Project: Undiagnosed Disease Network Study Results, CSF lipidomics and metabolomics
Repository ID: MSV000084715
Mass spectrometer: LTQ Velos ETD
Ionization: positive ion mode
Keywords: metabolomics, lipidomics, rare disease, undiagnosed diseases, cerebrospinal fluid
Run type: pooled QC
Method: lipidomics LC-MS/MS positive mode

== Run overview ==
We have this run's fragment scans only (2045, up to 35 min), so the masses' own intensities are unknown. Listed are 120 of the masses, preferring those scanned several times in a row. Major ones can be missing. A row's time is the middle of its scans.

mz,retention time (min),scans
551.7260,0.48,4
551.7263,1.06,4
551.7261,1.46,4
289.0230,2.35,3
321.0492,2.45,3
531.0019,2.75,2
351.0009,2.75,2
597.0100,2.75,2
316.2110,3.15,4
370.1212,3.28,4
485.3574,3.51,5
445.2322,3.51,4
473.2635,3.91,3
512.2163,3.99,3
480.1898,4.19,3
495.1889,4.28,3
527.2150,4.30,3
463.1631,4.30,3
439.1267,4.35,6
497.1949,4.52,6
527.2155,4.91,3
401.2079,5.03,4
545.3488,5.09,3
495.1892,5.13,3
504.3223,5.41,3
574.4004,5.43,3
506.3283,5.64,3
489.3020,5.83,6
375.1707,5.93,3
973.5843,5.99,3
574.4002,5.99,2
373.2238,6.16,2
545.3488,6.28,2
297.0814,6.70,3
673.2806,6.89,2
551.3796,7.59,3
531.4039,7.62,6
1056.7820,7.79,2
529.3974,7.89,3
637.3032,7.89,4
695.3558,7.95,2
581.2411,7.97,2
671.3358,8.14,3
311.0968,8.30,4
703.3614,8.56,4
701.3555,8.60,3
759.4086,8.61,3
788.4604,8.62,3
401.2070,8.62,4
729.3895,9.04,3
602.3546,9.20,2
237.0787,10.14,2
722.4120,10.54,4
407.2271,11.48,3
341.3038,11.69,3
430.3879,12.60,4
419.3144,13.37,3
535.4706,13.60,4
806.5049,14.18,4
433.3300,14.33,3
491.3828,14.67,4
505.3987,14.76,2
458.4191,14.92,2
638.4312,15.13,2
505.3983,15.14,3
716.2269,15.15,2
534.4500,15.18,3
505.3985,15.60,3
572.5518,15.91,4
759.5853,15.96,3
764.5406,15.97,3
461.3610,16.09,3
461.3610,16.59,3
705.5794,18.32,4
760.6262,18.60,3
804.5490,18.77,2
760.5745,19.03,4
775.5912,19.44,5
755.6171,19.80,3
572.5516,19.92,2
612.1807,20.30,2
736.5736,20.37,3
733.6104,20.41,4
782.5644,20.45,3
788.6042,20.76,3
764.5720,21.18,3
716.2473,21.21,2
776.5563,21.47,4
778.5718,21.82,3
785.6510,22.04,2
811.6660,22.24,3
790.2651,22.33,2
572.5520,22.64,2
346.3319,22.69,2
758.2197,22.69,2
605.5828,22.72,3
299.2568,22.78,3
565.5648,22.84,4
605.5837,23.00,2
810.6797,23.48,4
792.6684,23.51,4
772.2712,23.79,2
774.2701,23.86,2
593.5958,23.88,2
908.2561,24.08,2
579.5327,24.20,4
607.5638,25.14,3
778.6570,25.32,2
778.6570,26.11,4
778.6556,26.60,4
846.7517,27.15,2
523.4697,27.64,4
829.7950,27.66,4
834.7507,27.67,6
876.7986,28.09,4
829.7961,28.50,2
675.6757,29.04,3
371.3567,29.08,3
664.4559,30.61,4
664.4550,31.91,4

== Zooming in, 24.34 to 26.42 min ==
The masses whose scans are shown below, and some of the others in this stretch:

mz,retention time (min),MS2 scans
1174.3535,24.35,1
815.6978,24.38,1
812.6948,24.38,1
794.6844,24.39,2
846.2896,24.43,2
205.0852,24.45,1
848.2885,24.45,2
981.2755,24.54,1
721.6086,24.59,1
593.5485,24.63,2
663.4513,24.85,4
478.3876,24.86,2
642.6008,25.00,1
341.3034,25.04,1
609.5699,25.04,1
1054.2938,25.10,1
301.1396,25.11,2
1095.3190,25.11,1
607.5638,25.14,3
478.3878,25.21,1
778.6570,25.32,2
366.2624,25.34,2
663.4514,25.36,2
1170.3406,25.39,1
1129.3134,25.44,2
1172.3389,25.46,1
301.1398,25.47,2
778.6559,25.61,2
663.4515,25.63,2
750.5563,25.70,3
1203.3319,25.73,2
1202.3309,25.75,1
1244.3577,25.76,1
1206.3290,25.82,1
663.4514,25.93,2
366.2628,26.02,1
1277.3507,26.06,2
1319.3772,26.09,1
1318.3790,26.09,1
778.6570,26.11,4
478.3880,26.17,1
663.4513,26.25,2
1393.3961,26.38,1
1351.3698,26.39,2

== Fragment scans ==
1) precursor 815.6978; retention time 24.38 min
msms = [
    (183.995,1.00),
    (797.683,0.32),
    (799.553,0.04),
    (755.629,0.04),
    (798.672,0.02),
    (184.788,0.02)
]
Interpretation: Best ion formula, uncertain: C47H96N2O6P+. A better scan would help confirm this.

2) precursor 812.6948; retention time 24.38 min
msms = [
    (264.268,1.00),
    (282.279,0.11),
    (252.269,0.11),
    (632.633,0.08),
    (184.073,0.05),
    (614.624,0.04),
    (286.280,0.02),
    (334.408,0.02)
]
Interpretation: Assigned ions: 282.279 C18H36NO+, 264.268 C18H34N+, 252.269 C17H34N+. Fragments are those of a hexosylceramide. Mass fits HexCer 18:1;O2/24:0, C48H93NO8, as [M+H]+.

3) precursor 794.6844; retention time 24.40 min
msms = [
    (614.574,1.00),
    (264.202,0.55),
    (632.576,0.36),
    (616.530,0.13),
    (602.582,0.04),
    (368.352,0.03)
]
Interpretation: The ion is C48H92NO7+. A better scan would help confirm this.

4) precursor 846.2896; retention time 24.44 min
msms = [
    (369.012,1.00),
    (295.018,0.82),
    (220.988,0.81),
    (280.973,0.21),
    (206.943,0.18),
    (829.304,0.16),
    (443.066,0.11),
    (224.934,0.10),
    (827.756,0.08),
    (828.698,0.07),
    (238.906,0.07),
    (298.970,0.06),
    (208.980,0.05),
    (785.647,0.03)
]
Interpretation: Reads as siloxane background ion. A better scan would help confirm this. Confidence 0.93.

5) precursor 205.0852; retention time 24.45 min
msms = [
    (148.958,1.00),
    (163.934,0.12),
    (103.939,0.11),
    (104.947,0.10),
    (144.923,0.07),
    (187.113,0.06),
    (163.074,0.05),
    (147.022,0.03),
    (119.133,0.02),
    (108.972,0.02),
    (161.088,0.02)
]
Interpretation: Best ion formula, uncertain: C12H13O3+. A better scan would help confirm this. Much of the strong signal is not assigned to this ion.

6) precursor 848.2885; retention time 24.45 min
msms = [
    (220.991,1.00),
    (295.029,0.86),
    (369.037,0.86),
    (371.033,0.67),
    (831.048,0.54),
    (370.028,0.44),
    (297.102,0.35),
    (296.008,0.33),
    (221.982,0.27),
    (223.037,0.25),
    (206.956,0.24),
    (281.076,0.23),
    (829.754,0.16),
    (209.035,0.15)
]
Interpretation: Reads as siloxane background ion. A better scan would help confirm this. Confidence 0.93.

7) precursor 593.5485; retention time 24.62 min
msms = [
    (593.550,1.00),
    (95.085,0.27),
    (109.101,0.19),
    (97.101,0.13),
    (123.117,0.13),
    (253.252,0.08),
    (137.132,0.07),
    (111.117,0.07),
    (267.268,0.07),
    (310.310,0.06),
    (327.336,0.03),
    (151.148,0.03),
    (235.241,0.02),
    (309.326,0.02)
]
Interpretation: Fragment formulas: 109.101 C8H13+, 97.101 C7H13+, 95.085 C7H11+. Best ion formula, uncertain: C38H73O4+.

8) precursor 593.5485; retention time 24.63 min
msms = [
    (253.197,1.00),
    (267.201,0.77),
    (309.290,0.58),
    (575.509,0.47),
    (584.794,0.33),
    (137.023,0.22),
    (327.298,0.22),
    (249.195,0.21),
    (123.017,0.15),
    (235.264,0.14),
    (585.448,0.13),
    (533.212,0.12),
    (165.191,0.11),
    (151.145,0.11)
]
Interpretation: Best ion formula, uncertain: C38H73O4+. A better scan would help confirm this.

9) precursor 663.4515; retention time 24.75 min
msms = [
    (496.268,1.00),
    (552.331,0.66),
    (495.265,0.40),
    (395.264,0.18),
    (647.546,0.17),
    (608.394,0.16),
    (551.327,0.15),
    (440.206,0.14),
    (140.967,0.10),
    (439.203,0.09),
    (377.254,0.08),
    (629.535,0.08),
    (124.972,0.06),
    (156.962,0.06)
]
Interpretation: Fragments: 551.327 C34H48O4P+, 495.265 C30H40O4P+. Tentatively Tris(2,4-di-tert-butylphenyl)phosphate, CC(C)(C)c1ccc(OP(=O)(Oc2ccc(C(C)(C)C)cc2C(C)(C)C)Oc2ccc(C(C)(C)C)cc2C(C)(C)C)c(C(C)(C)C)c1 (C42H63O4P, [M+H]+). Much of the strong signal is not assigned to this ion.

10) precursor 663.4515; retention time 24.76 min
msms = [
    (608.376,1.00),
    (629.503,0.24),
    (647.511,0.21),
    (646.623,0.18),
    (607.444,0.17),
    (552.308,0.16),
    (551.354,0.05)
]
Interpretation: The ion is C42H64O4P+. A better scan would help confirm this. Much of the strong signal is not assigned to this ion.

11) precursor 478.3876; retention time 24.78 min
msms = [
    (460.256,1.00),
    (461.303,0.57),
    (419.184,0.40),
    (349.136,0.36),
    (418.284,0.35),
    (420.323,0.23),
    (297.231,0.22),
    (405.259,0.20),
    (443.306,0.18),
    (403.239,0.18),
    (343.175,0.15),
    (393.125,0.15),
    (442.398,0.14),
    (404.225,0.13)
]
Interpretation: Best ion formula, uncertain: C29H52NO4+. A better scan would help confirm this. Much of the strong signal is not assigned to this ion.

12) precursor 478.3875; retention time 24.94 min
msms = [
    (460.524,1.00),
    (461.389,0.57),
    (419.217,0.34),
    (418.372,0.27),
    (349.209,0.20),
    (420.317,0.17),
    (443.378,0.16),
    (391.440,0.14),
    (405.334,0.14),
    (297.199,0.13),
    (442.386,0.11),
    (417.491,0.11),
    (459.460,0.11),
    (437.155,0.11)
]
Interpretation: Best ion formula, uncertain: C29H52NO4+. A better scan would help confirm this. Much of the strong signal is not assigned to this ion.

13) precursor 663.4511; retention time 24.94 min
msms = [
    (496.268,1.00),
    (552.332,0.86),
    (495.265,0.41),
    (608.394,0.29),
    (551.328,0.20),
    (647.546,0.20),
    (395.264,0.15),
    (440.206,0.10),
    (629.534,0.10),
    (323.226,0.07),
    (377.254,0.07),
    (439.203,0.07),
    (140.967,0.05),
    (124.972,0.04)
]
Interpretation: Assigned ions: 551.328 C34H48O4P+, 495.265 C30H40O4P+, 439.203 C26H32O4P+. Tentatively Tris(2,4-di-tert-butylphenyl)phosphate, CC(C)(C)c1ccc(OP(=O)(Oc2ccc(C(C)(C)C)cc2C(C)(C)C)Oc2ccc(C(C)(C)C)cc2C(C)(C)C)c(C(C)(C)C)c1 (C42H63O4P, [M+H]+).

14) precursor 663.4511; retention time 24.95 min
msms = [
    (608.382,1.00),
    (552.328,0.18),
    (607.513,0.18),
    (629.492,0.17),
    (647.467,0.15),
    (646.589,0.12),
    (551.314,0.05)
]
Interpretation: The ion is C42H64O4P+. A better scan would help confirm this. Much of the strong signal is not assigned to this ion.

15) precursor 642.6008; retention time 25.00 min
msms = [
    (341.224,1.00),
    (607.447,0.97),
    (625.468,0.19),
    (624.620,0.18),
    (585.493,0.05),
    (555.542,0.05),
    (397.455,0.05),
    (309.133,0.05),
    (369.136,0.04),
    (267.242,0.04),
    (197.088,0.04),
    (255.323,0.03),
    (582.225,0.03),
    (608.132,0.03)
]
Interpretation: The ion is C39H80NO5+. A better scan would help confirm this.

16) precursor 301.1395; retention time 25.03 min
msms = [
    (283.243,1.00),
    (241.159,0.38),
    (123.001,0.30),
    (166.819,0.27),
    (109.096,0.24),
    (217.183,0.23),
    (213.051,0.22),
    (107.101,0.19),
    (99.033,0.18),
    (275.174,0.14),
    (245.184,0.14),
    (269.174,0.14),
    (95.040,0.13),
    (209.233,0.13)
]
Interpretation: Best ion formula, uncertain: C16H22NaO4+. This ion alone may not settle the call.

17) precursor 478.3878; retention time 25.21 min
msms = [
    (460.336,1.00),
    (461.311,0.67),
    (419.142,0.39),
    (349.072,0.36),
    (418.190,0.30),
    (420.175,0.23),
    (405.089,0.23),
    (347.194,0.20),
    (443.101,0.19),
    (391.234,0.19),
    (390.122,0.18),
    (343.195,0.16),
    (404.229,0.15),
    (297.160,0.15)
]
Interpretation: Best ion formula, uncertain: C29H52NO4+. Much of the strong signal is not assigned to this ion.

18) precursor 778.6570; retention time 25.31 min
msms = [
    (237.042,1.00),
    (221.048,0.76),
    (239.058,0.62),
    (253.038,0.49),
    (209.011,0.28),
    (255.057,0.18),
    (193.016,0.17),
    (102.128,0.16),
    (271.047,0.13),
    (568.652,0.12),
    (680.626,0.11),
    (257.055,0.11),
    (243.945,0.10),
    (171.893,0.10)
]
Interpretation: Low-mass fragments fit 102.128 C6H16N+. No formula scored well. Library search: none.

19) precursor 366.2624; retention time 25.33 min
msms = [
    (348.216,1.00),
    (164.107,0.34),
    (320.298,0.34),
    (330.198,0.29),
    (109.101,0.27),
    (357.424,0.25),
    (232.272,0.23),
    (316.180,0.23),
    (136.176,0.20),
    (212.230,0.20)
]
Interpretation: Low-mass fragments fit 164.107 C10H14NO+, 109.101 C8H13+. No formula scored well. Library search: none.

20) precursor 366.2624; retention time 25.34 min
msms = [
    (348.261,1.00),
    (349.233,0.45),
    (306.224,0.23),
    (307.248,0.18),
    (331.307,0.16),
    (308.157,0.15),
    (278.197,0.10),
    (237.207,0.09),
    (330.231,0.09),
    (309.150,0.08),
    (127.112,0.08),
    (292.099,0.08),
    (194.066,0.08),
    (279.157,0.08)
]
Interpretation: Best ion formula, uncertain: C21H36NO4+. Much of the strong signal is not assigned to this ion.

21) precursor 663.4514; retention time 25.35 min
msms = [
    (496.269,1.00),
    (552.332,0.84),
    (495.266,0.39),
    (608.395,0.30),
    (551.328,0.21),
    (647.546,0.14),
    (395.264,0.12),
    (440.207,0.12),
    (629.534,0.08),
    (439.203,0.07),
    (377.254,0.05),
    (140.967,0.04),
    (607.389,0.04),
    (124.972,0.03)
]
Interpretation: Peaks explained: 551.328 C34H48O4P+, 495.266 C30H40O4P+. Tentatively Tris(2,4-di-tert-butylphenyl)phosphate, CC(C)(C)c1ccc(OP(=O)(Oc2ccc(C(C)(C)C)cc2C(C)(C)C)Oc2ccc(C(C)(C)C)cc2C(C)(C)C)c(C(C)(C)C)c1 (C42H63O4P, [M+H]+).

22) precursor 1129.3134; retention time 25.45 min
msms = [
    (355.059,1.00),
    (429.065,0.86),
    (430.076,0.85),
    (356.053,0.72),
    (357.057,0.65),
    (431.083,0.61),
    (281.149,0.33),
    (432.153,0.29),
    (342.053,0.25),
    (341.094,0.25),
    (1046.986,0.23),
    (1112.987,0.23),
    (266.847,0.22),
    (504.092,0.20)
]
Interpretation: Reads as siloxane background ion. A better scan would help confirm this. Confidence 0.93.

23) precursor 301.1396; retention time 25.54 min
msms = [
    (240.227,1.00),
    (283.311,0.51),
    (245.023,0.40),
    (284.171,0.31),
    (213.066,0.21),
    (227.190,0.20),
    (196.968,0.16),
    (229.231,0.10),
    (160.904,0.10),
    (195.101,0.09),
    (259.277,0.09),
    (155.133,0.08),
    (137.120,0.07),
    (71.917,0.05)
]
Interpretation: The ion is C16H22NaO4+. This ion alone may not settle the call.

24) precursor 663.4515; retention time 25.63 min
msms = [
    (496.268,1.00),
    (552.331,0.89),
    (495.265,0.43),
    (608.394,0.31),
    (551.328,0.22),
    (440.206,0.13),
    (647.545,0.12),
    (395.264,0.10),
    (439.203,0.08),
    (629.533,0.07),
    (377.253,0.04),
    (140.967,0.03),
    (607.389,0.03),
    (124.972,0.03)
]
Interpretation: Assigned ions: 551.328 C34H48O4P+, 495.265 C30H40O4P+. Tentatively Tris(2,4-di-tert-butylphenyl)phosphate, CC(C)(C)c1ccc(OP(=O)(Oc2ccc(C(C)(C)C)cc2C(C)(C)C)Oc2ccc(C(C)(C)C)cc2C(C)(C)C)c(C(C)(C)C)c1 (C42H63O4P, [M+H]+).

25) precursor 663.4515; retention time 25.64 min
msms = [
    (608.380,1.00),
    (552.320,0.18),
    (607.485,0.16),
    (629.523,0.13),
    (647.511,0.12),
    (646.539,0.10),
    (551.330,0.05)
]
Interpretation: The ion is C42H64O4P+. A better scan would help confirm this. Much of the strong signal is not assigned to this ion.

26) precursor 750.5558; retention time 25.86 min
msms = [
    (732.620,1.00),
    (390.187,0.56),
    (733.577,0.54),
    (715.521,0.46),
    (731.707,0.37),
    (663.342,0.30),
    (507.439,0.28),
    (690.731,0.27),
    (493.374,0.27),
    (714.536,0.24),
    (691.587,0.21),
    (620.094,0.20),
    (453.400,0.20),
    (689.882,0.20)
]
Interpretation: Neutral losses: H2O + NH3 to 715.521, 2 H2O to 714.536. No formula scored well. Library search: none.

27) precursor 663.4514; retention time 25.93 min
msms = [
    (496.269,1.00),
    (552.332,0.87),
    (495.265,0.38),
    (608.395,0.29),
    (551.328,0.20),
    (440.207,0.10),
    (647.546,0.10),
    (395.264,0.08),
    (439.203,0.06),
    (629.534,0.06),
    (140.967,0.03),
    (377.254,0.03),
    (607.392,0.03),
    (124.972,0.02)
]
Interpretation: Fragments: 551.328 C34H48O4P+, 495.265 C30H40O4P+, 439.203 C26H32O4P+. Tentatively Tris(2,4-di-tert-butylphenyl)phosphate, CC(C)(C)c1ccc(OP(=O)(Oc2ccc(C(C)(C)C)cc2C(C)(C)C)Oc2ccc(C(C)(C)C)cc2C(C)(C)C)c(C(C)(C)C)c1 (C42H63O4P, [M+H]+).

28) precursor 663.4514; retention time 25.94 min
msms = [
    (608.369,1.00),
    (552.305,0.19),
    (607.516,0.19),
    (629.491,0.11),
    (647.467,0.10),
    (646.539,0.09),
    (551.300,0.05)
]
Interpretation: The ion is C42H64O4P+. A better scan would help confirm this. Much of the strong signal is not assigned to this ion.

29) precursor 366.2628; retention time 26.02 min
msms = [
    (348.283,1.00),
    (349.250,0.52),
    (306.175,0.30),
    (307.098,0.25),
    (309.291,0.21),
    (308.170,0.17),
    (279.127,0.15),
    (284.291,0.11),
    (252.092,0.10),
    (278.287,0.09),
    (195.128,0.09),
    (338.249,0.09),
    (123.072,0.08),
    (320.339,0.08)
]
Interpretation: Best ion formula, uncertain: C21H36NO4+. Much of the strong signal is not assigned to this ion.

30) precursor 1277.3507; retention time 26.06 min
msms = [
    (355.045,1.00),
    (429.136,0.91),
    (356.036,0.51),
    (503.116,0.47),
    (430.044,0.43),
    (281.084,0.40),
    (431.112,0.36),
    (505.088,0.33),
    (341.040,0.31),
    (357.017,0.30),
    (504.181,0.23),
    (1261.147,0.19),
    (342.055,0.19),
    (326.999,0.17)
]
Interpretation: Reads as siloxane background ion. A better scan would help confirm this. Confidence 0.93.

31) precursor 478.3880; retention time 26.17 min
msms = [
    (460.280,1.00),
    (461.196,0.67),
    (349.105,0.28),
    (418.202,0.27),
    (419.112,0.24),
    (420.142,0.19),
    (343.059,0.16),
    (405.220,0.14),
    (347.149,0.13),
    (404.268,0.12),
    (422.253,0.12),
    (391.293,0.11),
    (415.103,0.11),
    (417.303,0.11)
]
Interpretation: Best ion formula, uncertain: C29H52NO4+. A better scan would help confirm this. Much of the strong signal is not assigned to this ion.

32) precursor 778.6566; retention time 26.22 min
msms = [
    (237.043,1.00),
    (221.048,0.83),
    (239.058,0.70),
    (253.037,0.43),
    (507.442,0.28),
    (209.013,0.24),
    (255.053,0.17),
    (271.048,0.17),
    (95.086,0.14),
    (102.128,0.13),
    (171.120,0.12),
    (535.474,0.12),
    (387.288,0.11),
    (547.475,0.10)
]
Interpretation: Low-mass fragments fit 95.086 C7H11+. No formula scored well. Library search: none.

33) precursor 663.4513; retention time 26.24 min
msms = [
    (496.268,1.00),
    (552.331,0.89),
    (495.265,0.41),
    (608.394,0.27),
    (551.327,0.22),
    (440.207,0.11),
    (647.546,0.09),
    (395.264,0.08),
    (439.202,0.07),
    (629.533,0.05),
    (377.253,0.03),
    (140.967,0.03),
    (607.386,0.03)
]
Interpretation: Assigned ions: 551.327 C34H48O4P+, 495.265 C30H40O4P+. Tentatively Tris(2,4-di-tert-butylphenyl)phosphate, CC(C)(C)c1ccc(OP(=O)(Oc2ccc(C(C)(C)C)cc2C(C)(C)C)Oc2ccc(C(C)(C)C)cc2C(C)(C)C)c(C(C)(C)C)c1 (C42H63O4P, [M+H]+).

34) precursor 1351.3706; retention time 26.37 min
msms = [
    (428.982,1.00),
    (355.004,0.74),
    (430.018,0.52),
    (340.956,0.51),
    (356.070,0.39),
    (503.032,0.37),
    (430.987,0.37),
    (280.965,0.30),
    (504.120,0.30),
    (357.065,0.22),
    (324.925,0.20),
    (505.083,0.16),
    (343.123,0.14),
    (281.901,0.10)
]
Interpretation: Reads as siloxane background ion. A better scan would help confirm this. Confidence 0.93.

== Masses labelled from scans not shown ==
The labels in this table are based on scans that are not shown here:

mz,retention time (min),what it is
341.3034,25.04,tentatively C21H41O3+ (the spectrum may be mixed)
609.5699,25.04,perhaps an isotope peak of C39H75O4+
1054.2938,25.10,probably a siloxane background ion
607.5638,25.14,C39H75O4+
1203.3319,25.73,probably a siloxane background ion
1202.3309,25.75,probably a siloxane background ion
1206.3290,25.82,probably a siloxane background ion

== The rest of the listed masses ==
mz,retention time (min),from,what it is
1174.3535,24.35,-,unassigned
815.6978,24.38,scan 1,tentatively C47H96N2O6P+
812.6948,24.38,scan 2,"HexCer 18:1;O2/24:0, C48H93NO8 [M+H]+"
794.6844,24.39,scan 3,probably C48H92NO7+
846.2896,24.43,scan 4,probably a siloxane background ion
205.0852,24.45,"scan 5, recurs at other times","tentatively C12H13O3+ (the spectrum may be mixed) (perhaps background, or a peak's tail)"
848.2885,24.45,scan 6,probably a siloxane background ion
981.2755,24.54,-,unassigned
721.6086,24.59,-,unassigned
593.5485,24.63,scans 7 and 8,tentatively C38H73O4+
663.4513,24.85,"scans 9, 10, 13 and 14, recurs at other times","tentatively Tris(2,4-di-tert-butylphenyl)phosphate, C42H63O4P [M+H]+ (the spectrum may be mixed), usually a lab contaminant (perhaps background, or a peak's tail)"
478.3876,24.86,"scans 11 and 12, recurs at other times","tentatively C29H52NO4+ (the spectrum may be mixed) (perhaps background, or a peak's tail)"
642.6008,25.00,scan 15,probably C39H80NO5+
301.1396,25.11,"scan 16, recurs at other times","tentatively C16H22NaO4+ (perhaps background, or a peak's tail)"
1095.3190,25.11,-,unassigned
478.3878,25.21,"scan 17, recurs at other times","tentatively C29H52NO4+ (the spectrum may be mixed) (perhaps background, or a peak's tail)"
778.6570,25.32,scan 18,unassigned
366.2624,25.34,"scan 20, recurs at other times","tentatively C21H36NO4+ (the spectrum may be mixed) (perhaps background, or a peak's tail)"
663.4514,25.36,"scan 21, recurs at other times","tentatively Tris(2,4-di-tert-butylphenyl)phosphate, C42H63O4P [M+H]+, usually a lab contaminant (perhaps background, or a peak's tail)"
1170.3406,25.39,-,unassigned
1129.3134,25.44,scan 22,probably a siloxane background ion
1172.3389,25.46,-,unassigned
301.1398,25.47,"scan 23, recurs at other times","probably C16H22NaO4+ (perhaps background, or a peak's tail)"
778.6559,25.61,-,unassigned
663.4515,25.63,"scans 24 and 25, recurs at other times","tentatively Tris(2,4-di-tert-butylphenyl)phosphate, C42H63O4P [M+H]+, usually a lab contaminant (perhaps background, or a peak's tail)"
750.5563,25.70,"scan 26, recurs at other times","unassigned (perhaps background, or a peak's tail)"
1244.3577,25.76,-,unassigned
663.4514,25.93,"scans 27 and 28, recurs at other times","tentatively Tris(2,4-di-tert-butylphenyl)phosphate, C42H63O4P [M+H]+, usually a lab contaminant (perhaps background, or a peak's tail)"
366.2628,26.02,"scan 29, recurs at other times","tentatively C21H36NO4+ (the spectrum may be mixed) (perhaps background, or a peak's tail)"
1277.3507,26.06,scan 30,probably a siloxane background ion
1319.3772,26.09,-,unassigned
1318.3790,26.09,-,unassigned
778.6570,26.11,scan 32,unassigned
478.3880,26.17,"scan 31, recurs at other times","tentatively C29H52NO4+ (the spectrum may be mixed) (perhaps background, or a peak's tail)"
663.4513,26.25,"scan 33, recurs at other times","tentatively Tris(2,4-di-tert-butylphenyl)phosphate, C42H63O4P [M+H]+, usually a lab contaminant (perhaps background, or a peak's tail)"
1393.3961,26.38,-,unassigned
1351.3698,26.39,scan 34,probably a siloxane background ion